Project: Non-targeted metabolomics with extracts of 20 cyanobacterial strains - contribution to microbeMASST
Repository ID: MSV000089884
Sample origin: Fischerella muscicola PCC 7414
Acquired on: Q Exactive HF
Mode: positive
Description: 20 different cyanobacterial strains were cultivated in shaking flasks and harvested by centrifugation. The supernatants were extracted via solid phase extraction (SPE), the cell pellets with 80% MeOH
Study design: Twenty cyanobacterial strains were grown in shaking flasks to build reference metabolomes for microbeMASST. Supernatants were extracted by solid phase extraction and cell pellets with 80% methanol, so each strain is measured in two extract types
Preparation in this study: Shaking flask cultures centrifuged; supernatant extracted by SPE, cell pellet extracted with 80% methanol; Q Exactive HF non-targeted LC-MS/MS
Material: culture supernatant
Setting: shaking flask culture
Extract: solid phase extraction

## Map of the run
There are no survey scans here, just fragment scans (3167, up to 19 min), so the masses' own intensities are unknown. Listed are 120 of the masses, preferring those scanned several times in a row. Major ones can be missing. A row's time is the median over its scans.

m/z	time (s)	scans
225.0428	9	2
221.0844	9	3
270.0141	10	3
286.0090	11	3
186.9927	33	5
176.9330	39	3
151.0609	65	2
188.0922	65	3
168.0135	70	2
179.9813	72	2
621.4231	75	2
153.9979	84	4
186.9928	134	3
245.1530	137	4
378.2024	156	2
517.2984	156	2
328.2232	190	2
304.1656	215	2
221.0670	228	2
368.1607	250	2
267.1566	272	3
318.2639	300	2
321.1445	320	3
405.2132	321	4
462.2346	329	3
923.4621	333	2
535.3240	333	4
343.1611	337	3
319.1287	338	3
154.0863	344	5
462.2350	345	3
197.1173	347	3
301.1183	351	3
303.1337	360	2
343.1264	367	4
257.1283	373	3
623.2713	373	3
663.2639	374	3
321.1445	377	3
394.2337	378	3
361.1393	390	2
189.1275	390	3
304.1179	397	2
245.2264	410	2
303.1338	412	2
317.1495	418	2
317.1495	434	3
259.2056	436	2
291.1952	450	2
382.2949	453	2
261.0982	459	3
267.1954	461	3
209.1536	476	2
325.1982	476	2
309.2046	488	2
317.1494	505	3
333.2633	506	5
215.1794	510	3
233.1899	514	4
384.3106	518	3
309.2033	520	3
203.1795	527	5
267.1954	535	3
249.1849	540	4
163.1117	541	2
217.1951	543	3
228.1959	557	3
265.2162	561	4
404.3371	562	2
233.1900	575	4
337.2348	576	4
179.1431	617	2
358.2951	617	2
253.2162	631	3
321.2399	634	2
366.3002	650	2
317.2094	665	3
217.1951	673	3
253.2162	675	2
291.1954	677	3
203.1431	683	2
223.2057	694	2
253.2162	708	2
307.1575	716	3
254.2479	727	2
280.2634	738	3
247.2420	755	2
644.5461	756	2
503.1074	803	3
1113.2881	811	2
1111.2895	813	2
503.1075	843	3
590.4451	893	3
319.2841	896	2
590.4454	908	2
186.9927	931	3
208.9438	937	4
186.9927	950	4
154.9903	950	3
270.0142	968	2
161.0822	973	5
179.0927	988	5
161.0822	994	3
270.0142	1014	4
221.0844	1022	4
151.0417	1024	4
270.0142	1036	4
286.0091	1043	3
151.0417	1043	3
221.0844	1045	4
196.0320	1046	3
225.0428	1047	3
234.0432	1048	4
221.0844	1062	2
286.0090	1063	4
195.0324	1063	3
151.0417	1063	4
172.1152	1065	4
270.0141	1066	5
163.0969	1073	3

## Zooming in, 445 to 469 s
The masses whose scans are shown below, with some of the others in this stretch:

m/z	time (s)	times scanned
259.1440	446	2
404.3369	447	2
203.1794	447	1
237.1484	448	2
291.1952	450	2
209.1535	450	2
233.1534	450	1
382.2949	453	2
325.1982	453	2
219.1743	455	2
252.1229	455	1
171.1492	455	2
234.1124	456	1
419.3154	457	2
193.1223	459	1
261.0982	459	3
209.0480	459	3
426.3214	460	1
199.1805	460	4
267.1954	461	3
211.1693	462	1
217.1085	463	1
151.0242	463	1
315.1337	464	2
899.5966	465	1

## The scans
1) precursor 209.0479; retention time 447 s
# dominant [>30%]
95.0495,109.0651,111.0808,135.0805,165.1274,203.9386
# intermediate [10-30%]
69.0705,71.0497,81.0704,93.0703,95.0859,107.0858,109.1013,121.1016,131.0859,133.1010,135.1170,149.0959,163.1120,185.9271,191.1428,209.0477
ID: Likely inorganic or metal-containing ion. A better scan would help confirm this. Estimated probability 0.78.

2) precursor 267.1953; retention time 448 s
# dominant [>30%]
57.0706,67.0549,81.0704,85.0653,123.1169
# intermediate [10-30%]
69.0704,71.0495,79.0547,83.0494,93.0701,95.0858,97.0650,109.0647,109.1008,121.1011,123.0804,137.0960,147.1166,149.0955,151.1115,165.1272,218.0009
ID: Composition C16H27O3+; not identified further. Estimated probability 1.00.

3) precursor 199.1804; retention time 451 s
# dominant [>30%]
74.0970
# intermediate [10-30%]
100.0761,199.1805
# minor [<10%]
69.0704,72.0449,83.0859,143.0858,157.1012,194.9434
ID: C11H23N2O+; most likely C11H22N2O as [M+H]+. No structure assigned. Estimated probability 0.95. Class: Organic carbonic acids and derivatives.
Candidates for C11H22N2O [M+H]+, with the chance of each:
0.20 3-cyclohexyl-1,1-diethylurea, CCN(CC)C(=O)NC1CCCCC1
0.80 none of these

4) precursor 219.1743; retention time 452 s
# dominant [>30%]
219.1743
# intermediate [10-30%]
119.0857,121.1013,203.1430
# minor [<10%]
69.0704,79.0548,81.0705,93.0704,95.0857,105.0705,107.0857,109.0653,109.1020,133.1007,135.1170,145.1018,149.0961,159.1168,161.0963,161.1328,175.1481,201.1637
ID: Composition C15H23O+; not identified further. Estimated probability 1.00.

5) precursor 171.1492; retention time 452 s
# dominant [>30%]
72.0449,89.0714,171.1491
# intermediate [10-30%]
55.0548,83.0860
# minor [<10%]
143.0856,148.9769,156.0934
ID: C9H19N2O+; most likely C9H18N2O as [M+H]+. No structure assigned. Estimated probability 0.90.
Candidates for C9H18N2O [M+H]+, with the chance of each:
0.28 3-Cyclohexyl-1,1-dimethylurea, CN(C)C(=O)NC1CCCCC1
0.72 none of these

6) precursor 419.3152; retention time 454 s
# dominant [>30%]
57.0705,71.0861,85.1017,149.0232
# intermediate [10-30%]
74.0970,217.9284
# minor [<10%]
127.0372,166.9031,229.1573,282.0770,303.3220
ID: Fragments with one fitting formula: 85.1017 C6H13+, 74.0970 C4H12N+, 71.0861 C5H11+, 57.0705 C4H9+.

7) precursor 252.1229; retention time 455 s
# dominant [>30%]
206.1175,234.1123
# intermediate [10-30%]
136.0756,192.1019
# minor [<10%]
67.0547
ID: C13H18NO4+; most likely C13H17NO4 as [M+H]+. No structure assigned. Estimated probability 0.92.

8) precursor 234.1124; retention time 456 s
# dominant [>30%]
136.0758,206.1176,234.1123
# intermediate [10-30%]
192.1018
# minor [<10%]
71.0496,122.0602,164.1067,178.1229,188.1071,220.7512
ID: Appears at about the same time as scan 7, and together they fit one molecule, C13H17NO4, as [M+H]+ there and [M+H-H2O]+ here. So this ion is probably C13H16NO3+.

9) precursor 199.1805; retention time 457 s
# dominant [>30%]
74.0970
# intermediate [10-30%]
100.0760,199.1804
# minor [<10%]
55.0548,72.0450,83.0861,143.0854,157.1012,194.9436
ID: C11H23N2O+; most likely C11H22N2O as [M+H]+. No structure assigned. Estimated probability 0.96. Class: Organic carbonic acids and derivatives.
Candidates for C11H22N2O [M+H]+, with the chance of each:
0.20 3-cyclohexyl-1,1-diethylurea, CCN(CC)C(=O)NC1CCCCC1
0.80 none of these

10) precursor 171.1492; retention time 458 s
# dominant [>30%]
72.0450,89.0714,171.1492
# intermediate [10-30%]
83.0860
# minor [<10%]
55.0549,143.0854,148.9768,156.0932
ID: C9H19N2O+; most likely C9H18N2O as [M+H]+. No structure assigned. Estimated probability 0.90.
Candidates for C9H18N2O [M+H]+, with the chance of each:
0.28 3-Cyclohexyl-1,1-dimethylurea, CN(C)C(=O)NC1CCCCC1
0.72 none of these

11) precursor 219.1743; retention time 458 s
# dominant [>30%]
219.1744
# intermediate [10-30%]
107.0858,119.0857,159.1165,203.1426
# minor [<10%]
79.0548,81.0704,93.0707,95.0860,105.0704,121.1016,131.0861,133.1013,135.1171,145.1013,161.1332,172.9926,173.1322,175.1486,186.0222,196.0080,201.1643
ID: Composition C15H23O+; not identified further. Estimated probability 1.00.

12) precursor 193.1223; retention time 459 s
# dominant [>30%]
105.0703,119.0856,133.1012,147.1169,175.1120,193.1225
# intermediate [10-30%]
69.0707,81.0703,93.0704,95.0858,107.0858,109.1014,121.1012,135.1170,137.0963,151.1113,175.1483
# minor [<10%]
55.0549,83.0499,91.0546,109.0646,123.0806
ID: Composition C12H17O2+; not identified further. Estimated probability 1.00.

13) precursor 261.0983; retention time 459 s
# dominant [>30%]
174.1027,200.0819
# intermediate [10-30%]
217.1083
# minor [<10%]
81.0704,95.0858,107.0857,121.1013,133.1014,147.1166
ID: Mass differences fit CO2 to 217.1083. C12H13N4O3+; most likely C12H12N4O3 as [M+H]+. No structure assigned. Estimated probability 0.76.

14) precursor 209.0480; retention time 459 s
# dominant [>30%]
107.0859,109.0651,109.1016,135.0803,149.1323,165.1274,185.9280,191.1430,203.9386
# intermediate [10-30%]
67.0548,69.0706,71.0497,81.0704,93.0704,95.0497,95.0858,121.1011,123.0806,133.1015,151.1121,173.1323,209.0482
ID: Likely inorganic or metal-containing ion. A better scan would help confirm this. Estimated probability 0.78.

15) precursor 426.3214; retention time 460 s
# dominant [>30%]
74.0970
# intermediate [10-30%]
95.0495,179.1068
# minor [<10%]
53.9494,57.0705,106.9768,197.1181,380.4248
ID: Best ion formula, uncertain: C24H44NO5+. Estimated probability 0.68.

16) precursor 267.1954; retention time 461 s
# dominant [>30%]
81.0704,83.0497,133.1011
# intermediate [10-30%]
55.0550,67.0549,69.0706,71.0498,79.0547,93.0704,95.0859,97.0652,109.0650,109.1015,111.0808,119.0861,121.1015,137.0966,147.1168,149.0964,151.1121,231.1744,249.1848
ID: Composition C16H27O3+; not identified further. Estimated probability 1.00.

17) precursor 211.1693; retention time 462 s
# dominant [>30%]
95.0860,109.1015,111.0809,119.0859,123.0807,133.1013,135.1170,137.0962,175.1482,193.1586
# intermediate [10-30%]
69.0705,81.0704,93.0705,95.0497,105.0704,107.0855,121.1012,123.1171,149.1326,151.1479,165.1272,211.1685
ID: Mass differences fit H2O to 193.1586, 2 H2O to 175.1482, C2H6O to 165.1272, C2H4O2 to 151.1479. C13H23O2+; most likely C13H22O2 as [M+H]+. No structure assigned. Estimated probability 0.81.

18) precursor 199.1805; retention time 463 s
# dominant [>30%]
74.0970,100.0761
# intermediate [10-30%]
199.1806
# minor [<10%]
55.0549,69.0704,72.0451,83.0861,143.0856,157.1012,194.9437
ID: Composition C11H23N2O+; not identified further. Estimated probability 1.00. Class: Organic carbonic acids and derivatives.

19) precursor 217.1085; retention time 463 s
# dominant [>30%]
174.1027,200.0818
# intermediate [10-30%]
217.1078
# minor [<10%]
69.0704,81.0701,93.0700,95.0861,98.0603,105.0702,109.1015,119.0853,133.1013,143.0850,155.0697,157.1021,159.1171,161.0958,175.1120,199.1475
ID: Composition C11H13N4O+; not identified further. Estimated probability 1.00.

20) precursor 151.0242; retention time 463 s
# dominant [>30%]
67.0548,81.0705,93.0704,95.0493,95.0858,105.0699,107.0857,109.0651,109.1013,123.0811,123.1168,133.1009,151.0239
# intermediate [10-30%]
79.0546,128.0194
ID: Unknown.

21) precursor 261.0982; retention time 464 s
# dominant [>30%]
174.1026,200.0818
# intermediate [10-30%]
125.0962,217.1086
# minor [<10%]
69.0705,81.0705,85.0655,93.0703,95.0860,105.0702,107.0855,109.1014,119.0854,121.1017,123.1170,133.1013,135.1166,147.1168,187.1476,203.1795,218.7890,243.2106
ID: Mass differences fit CO2 to 217.1086. C12H13N4O3+; most likely C12H12N4O3 as [M+H]+. No structure assigned. Estimated probability 0.73.

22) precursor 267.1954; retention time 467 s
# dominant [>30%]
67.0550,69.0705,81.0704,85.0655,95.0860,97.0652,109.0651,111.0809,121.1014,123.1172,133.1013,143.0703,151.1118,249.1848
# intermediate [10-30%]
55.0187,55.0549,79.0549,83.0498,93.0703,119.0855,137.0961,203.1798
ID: Composition C16H27O3+; not identified further. Estimated probability 1.00.

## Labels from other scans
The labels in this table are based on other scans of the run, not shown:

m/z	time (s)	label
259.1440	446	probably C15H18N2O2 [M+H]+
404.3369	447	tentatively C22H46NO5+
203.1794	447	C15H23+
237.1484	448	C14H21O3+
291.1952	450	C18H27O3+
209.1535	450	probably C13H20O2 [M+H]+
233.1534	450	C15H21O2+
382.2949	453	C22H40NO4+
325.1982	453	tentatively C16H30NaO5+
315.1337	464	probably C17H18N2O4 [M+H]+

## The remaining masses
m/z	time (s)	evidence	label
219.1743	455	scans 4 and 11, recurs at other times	C15H23O+ (perhaps background, or a peak's tail)
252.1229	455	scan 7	probably C13H17NO4 [M+H]+
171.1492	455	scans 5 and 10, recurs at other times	probably C9H18N2O [M+H]+ (perhaps background, or a peak's tail)
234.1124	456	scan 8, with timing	probably [M+H-H2O]+ of the molecule that gives 252.1229 (C13H17NO4)
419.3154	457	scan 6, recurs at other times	unknown (perhaps background, or a peak's tail)
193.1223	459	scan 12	C12H17O2+
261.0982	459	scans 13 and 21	probably C12H12N4O3 [M+H]+
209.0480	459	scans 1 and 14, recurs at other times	probably an inorganic or metal-containing ion (perhaps background, or a peak's tail)
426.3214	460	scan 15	tentatively C24H44NO5+
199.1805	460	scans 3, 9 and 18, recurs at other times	probably C11H22N2O [M+H]+ (perhaps background, or a peak's tail)
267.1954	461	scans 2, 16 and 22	C16H27O3+
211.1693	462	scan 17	probably C13H22O2 [M+H]+
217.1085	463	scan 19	C11H13N4O+
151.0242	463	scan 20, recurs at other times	unknown (perhaps background, or a peak's tail)
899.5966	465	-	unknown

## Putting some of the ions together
- At 455 s, 2 masses probably come from one molecule, C13H17NO4: 252.1229 [M+H]+ and 234.1124 [M+H-H2O]+.